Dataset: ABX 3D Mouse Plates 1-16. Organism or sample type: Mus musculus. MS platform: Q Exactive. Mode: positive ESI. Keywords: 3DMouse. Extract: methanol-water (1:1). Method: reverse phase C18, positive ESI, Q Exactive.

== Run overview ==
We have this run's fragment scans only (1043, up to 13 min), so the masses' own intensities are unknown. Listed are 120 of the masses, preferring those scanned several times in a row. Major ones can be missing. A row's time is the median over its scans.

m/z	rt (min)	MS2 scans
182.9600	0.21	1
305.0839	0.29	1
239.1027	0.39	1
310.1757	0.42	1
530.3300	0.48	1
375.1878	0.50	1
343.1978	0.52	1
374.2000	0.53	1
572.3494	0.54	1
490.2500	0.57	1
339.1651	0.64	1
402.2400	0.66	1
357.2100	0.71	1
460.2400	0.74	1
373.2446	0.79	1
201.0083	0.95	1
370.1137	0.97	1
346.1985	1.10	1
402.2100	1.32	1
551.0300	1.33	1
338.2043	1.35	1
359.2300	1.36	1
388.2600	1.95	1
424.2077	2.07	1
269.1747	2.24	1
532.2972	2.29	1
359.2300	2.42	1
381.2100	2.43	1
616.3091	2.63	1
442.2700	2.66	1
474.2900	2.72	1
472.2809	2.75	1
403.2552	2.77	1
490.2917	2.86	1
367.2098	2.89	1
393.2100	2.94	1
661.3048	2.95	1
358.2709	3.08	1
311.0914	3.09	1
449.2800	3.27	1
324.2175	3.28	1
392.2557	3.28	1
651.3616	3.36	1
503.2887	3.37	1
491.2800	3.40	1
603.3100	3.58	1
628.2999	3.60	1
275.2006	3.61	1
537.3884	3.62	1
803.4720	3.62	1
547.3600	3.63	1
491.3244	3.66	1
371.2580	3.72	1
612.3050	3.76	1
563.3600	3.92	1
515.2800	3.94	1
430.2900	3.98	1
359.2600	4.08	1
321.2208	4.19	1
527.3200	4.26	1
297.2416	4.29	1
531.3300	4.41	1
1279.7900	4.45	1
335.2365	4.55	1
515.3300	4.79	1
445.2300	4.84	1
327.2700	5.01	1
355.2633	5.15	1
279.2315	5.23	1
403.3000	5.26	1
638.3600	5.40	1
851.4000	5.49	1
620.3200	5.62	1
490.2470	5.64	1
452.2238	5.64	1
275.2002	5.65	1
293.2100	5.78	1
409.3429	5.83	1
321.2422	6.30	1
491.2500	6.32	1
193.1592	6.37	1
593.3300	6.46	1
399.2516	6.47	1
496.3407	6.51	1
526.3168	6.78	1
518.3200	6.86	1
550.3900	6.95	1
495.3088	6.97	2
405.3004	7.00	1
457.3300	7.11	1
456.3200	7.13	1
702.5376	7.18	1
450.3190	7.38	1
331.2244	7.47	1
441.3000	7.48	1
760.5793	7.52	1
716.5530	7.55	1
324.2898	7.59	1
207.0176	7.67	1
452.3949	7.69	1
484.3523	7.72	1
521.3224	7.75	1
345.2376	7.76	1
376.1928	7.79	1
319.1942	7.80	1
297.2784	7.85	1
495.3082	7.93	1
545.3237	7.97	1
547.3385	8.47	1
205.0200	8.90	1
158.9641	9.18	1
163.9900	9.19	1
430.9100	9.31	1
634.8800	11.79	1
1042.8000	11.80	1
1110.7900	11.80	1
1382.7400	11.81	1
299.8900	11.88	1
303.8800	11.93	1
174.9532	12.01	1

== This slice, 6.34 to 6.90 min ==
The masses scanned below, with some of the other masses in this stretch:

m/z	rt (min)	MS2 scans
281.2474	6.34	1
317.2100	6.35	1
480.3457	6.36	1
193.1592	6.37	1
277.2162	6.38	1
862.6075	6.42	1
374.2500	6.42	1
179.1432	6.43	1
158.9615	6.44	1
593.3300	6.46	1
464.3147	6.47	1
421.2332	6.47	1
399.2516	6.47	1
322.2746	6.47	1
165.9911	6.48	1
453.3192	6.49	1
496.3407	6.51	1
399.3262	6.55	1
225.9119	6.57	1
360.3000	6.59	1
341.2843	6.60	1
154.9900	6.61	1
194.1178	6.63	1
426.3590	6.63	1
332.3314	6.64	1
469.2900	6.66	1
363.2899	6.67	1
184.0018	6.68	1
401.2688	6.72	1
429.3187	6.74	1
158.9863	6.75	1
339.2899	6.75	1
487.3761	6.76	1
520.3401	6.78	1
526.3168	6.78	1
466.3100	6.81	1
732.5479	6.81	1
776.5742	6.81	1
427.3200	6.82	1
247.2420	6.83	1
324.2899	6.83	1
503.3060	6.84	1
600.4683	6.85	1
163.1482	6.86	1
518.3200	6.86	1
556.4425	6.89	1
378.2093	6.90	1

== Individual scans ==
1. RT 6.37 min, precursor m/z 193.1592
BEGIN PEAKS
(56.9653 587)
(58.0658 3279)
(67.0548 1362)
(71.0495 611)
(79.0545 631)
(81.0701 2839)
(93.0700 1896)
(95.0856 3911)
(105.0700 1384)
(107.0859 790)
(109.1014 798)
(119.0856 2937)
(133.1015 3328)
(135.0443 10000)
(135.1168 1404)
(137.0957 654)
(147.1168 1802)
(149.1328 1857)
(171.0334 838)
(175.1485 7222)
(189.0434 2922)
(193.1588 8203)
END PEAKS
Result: Likely formula C13H20O ([M+H]+, ion C13H21O+).
Peak formulas, by exact mass: m/z 193.1588 precursor; m/z 175.1485 C13H19+ (loss of H2O); m/z 149.1328 C11H17+ (loss of C2H4O); m/z 147.1168 C11H15+ (loss of C2H6O); m/z 137.0957 C9H13O+ (loss of C4H8); m/z 135.1168 C10H15+ (loss of C3H6O); m/z 133.1015 C10H13+ (loss of C3H8O); m/z 119.0856 C9H11+ (loss of C4H10O); m/z 109.1014 C8H13+ (loss of C5H8O); m/z 107.0859 C8H11+ (loss of C5H10O); m/z 105.0700 C8H9+ (loss of C5H12O); m/z 95.0856 C7H11+ (loss of C6H10O); m/z 93.0700 C7H9+ (loss of C6H12O); m/z 81.0701 C6H9+ (loss of C7H12O); m/z 79.0545 C6H7+ (loss of C7H14O); m/z 71.0495 C4H7O+ (loss of C9H14); m/z 67.0548 C5H7+ (loss of C8H14O)

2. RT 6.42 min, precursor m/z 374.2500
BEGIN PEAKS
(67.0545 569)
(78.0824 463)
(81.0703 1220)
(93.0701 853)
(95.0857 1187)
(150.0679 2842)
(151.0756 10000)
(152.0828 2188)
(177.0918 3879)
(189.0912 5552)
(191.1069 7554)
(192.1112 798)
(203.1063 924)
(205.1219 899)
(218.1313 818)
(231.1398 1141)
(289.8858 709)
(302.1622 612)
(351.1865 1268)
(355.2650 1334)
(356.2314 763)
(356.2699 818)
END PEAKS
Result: Low-mass fragments fit 95.0857 C7H11+, 93.0701 C7H9+, 81.0703 C6H9+, 67.0545 C5H7+. Formula: undetermined. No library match.

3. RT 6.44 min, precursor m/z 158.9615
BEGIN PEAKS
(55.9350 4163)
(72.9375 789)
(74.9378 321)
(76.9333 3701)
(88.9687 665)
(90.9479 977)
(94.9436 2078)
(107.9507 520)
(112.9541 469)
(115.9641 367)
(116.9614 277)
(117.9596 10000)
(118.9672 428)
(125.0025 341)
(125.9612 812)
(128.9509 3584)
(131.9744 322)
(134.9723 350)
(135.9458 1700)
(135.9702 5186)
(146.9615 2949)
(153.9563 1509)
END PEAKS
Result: Reads as salt cluster ion.

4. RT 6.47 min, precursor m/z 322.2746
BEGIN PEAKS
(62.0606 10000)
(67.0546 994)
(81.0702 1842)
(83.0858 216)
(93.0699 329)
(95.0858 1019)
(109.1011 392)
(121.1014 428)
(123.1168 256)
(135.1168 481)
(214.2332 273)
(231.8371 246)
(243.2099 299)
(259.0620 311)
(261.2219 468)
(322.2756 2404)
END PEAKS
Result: Tentatively the lipid NAE 18:3 (C20H35NO2, [M+H]+).
Peak formulas, by exact mass: m/z 322.2756 precursor; m/z 261.2219 C18H29O+ (loss of C2H7NO); m/z 135.1168 C10H15+ (loss of C10H21NO2); m/z 121.1014 C9H13+; m/z 95.0858 C7H11+; m/z 81.0702 C6H9+; m/z 67.0546 C5H7+; m/z 62.0606 C2H8NO+

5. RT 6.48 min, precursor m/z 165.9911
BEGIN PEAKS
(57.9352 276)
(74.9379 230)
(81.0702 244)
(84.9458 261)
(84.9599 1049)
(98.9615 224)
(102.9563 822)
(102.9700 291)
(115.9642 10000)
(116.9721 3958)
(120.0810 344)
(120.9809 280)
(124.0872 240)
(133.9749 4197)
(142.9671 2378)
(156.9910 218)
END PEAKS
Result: Reads as inorganic or metal-containing ion.

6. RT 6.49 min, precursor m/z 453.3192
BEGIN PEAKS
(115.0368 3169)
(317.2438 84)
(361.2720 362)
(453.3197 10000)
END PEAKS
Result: Ion formula probably C24H46NaO6+.
Peak formulas, by exact mass: m/z 453.3197 precursor; m/z 361.2720 C21H38NaO3+ (loss of C3H8O3); m/z 115.0368 C3H8NaO3+

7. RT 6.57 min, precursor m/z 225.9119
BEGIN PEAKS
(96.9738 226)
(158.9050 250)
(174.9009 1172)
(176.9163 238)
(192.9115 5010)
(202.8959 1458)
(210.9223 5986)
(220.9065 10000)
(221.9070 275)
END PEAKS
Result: Reads as inorganic or metal-containing ion.

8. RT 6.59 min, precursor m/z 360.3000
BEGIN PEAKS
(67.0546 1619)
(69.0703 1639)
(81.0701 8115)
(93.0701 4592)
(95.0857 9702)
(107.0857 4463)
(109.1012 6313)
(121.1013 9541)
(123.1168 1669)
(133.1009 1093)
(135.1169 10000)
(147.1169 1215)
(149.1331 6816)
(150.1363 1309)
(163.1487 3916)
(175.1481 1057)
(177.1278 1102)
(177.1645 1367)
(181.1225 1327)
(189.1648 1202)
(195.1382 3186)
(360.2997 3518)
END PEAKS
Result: Low-mass fragments fit 163.1487 C12H19+, 149.1331 C11H17+, 147.1169 C11H15+, 135.1169 C10H15+, 133.1009 C10H13+, 123.1168 C9H15+, 121.1013 C9H13+, 109.1012 C8H13+, 107.0857 C8H11+, 95.0857 C7H11+, 93.0701 C7H9+, 81.0701 C6H9+, 69.0703 C5H9+, 67.0546 C5H7+. Tentative formulas, best first: C22H38N3O+ 0.18. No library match.

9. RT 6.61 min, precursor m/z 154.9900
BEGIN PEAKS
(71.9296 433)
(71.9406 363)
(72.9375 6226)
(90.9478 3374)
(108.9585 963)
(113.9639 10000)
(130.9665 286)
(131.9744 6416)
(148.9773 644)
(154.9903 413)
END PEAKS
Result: Reads as inorganic or metal-containing ion.

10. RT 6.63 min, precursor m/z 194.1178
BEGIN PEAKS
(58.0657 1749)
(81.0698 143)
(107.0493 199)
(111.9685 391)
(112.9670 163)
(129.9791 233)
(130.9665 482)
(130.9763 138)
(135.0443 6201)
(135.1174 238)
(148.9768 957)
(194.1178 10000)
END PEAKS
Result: Tentatively (4-carboxyphenyl)methyl-trimethylazanium, C[N+](C)(C)Cc1ccc(C(=O)O)cc1 (C11H16NO2, [M]+).
Ranked candidates for C11H16NO2 [M]+: (4-carboxyphenyl)methyl-trimethylazanium, C[N+](C)(C)Cc1ccc(C(=O)O)cc1 (56%); (3-carboxyphenyl)methyl-trimethylazanium, C[N+](C)(C)Cc1cccc(C(=O)O)c1 (6%); other (38%)
Peak formulas, by exact mass: m/z 194.1178 precursor; m/z 135.0443 C8H7O2+ (loss of C3H9N); m/z 58.0657 C3H8N+ (loss of C8H8O2)

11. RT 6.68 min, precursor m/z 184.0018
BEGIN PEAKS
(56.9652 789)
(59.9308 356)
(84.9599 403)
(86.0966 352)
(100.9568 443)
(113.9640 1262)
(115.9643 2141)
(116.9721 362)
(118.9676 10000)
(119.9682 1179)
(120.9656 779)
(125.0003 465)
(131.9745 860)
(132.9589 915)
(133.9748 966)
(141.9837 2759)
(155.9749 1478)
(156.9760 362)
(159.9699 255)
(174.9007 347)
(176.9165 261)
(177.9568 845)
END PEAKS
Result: Reads as inorganic or metal-containing ion.

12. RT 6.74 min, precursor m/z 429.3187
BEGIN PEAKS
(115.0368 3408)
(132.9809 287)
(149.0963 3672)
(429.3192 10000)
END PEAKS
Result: Ion formula probably C22H46NaO6+. A better scan would help confirm this.
Peak formulas, by exact mass: m/z 429.3192 precursor; m/z 149.0963 C10H13O+; m/z 115.0368 C3H8NaO3+

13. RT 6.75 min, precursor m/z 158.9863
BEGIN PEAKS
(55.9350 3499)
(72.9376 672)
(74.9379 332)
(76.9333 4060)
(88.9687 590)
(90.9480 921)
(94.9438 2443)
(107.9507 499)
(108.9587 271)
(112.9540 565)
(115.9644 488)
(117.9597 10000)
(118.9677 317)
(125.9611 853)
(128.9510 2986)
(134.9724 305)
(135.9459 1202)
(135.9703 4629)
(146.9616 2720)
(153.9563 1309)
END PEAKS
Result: Reads as inorganic or metal-containing ion.

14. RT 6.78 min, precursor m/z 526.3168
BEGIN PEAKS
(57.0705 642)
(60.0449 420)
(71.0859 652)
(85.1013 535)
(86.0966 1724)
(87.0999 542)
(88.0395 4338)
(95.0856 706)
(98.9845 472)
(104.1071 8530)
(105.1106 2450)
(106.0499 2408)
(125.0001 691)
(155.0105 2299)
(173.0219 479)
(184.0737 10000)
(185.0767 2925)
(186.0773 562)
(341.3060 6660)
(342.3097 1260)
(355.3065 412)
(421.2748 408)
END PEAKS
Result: Tentatively the lipid LPS 18:0 (C24H48NO9P, [M+H]+).
Peak formulas, by exact mass: m/z 341.3060 C21H41O3+ (loss of C3H8NO6P); m/z 184.0737 C5H15NO4P+; m/z 173.0219 C3H10O6P+; m/z 155.0105 C3H8O5P+; m/z 125.0001 C2H6O4P+; m/z 106.0499 C3H8NO3+; m/z 104.1071 C5H14NO+; m/z 98.9845 H4O4P+; m/z 95.0856 C7H11+; m/z 88.0395 C3H6NO2+; m/z 86.0966 C5H12N+; m/z 85.1013 C6H13+; m/z 71.0859 C5H11+; m/z 60.0449 C2H6NO+; m/z 57.0705 C4H9+

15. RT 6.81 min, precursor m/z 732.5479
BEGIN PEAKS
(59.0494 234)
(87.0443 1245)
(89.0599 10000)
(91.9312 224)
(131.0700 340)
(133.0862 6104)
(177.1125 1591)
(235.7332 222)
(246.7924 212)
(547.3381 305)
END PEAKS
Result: [M+NH4]+ of C36H74O13; a weak lead is CCCCCCCCCCCCOCCOCCOCCOCCOCCOCCOCCOCCOCCOCCOCCOCCO or something close to it. Class: Organooxygen compounds.
Peak formulas, by exact mass: m/z 177.1125 C8H17O4+; m/z 133.0862 C6H13O3+; m/z 89.0599 C4H9O2+; m/z 87.0443 C4H7O2+

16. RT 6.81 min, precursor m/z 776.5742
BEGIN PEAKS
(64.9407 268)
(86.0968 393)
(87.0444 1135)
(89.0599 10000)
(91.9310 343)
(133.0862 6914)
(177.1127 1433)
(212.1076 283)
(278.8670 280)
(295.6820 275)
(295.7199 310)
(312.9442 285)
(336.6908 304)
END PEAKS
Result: Ion formula probably C38H82NO14+. Class: Organooxygen compounds.
Ranked candidates for C38H78O14 [M+NH4]+: CCCCCCCCCCCCOCCOCCOCCOCCOCCOCCOCCOCCOCCOCCOCCOCCOCCO (42%); other (58%)
Peak formulas, by exact mass: m/z 177.1127 C8H17O4+; m/z 133.0862 C6H13O3+; m/z 89.0599 C4H9O2+; m/z 87.0444 C4H7O2+

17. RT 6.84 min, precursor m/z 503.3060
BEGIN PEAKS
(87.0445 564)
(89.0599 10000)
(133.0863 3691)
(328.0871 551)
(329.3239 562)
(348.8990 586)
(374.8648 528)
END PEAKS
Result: [M+H]+ of C22H46O12, probably undecaethylene glycol, OCCOCCOCCOCCOCCOCCOCCOCCOCCOCCOCCO. Class: Organooxygen compounds.
Ranked candidates for C22H46O12 [M+H]+: undecaethylene glycol, OCCOCCOCCOCCOCCOCCOCCOCCOCCOCCOCCO (70%); other (30%)
Peak formulas, by exact mass: m/z 133.0863 C6H13O3+ (piece *CCOCCOCCO); m/z 89.0599 C4H9O2+ (piece *CCOCCO); m/z 87.0445 C4H7O2+

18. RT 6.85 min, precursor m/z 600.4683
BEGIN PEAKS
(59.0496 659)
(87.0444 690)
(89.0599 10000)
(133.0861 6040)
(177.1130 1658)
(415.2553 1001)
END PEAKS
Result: Likely Polidocanol, CCCCCCCCCCCCOCCOCCOCCOCCOCCOCCOCCOCCOCCO or a close isomer (C30H62O10, [M+NH4]+). Class: Organooxygen compounds.
Peak formulas, by exact mass: m/z 415.2553 C18H39O10+ (loss of C12H27N); m/z 177.1130 C8H17O4+; m/z 133.0861 C6H13O3+; m/z 89.0599 C4H9O2+; m/z 87.0444 C4H7O2+; m/z 59.0496 C3H7O+

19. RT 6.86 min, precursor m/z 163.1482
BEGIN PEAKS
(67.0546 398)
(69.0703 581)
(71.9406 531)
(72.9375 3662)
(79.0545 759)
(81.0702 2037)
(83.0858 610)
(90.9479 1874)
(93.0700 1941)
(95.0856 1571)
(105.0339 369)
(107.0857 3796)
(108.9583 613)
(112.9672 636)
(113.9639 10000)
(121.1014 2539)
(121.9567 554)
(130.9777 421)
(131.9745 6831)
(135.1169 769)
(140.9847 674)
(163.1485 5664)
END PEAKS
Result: The ion is C12H19+. A better scan would help confirm this. Much of the strong signal is not assigned to this ion.

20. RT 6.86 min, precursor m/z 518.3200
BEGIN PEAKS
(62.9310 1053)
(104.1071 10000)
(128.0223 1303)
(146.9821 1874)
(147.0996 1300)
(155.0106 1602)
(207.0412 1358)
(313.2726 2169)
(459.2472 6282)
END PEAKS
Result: Likely the lipid LPC 16:0 (C24H50NO7P, [M+Na]+).
Peak formulas, by exact mass: m/z 459.2472 C21H41NaO7P+ (loss of C3H9N); m/z 313.2726 C19H37O3+; m/z 146.9821 C2H5NaO4P+; m/z 104.1071 C5H14NO+

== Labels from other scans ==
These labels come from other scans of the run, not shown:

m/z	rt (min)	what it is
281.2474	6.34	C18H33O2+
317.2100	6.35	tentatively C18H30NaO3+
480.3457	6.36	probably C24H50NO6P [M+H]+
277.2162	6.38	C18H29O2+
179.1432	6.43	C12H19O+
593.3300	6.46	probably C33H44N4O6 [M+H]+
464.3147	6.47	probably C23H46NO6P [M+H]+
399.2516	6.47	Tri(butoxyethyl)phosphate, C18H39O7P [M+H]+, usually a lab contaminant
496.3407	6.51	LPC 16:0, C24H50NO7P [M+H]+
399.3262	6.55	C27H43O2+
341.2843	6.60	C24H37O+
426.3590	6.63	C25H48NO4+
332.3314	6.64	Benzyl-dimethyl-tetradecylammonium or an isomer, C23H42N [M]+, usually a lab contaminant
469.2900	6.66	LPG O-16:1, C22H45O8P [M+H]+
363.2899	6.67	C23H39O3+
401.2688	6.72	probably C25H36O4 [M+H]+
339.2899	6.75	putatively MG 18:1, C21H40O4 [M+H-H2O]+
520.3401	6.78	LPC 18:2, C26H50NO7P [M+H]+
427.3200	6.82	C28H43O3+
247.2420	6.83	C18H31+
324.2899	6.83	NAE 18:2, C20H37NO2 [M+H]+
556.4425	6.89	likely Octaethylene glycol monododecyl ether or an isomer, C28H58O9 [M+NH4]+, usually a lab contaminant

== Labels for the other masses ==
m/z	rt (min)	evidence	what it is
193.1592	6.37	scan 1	probably C13H20O [M+H]+
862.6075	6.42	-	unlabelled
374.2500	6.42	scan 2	unlabelled
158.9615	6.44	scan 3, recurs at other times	probably a salt cluster ion (perhaps background, or a peak's tail)
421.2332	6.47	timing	probably [M+Na]+ of the molecule that gives 399.2516 (Tri(butoxyethyl)phosphate), usually a lab contaminant
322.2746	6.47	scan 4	tentatively NAE 18:3, C20H35NO2 [M+H]+
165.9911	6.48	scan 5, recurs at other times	probably an inorganic or metal-containing ion (perhaps background, or a peak's tail)
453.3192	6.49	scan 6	tentatively C24H46NaO6+
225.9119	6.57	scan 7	probably an inorganic or metal-containing ion
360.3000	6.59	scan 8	unlabelled
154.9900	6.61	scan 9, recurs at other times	probably an inorganic or metal-containing ion (perhaps background, or a peak's tail)
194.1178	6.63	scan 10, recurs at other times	tentatively (4-carboxyphenyl)methyl-trimethylazanium, C11H16NO2 [M]+, usually a lab contaminant (perhaps background, or a peak's tail)
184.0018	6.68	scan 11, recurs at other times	probably an inorganic or metal-containing ion (perhaps background, or a peak's tail)
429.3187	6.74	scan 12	tentatively C22H46NaO6+
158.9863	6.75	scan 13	probably an inorganic or metal-containing ion
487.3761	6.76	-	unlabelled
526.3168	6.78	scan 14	tentatively LPS 18:0, C24H48NO9P [M+H]+
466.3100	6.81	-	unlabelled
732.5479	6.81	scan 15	tentatively CCCCCCCCCCCCOCCOCCOCCOCCOCCOCCOCCOCCOCCOCCOCCOCCO or an isomer, C36H74O13 [M+NH4]+, usually a lab contaminant
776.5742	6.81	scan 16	tentatively C38H82NO14+, in a PEG-type series, so probably a contaminant
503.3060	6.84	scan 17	likely undecaethylene glycol, C22H46O12 [M+H]+, usually a lab contaminant
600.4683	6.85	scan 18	likely Polidocanol or an isomer, C30H62O10 [M+NH4]+, usually a lab contaminant
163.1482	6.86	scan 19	probably C12H19+ (the spectrum may be mixed)
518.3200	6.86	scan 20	likely LPC 16:0, C24H50NO7P [M+Na]+
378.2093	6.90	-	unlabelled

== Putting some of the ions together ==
- At 6.47 min, 2 masses probably come from one molecule, Tri(butoxyethyl)phosphate (C18H39O7P), usually a lab contaminant: 399.2516 [M+H]+ and 421.2332 [M+Na]+.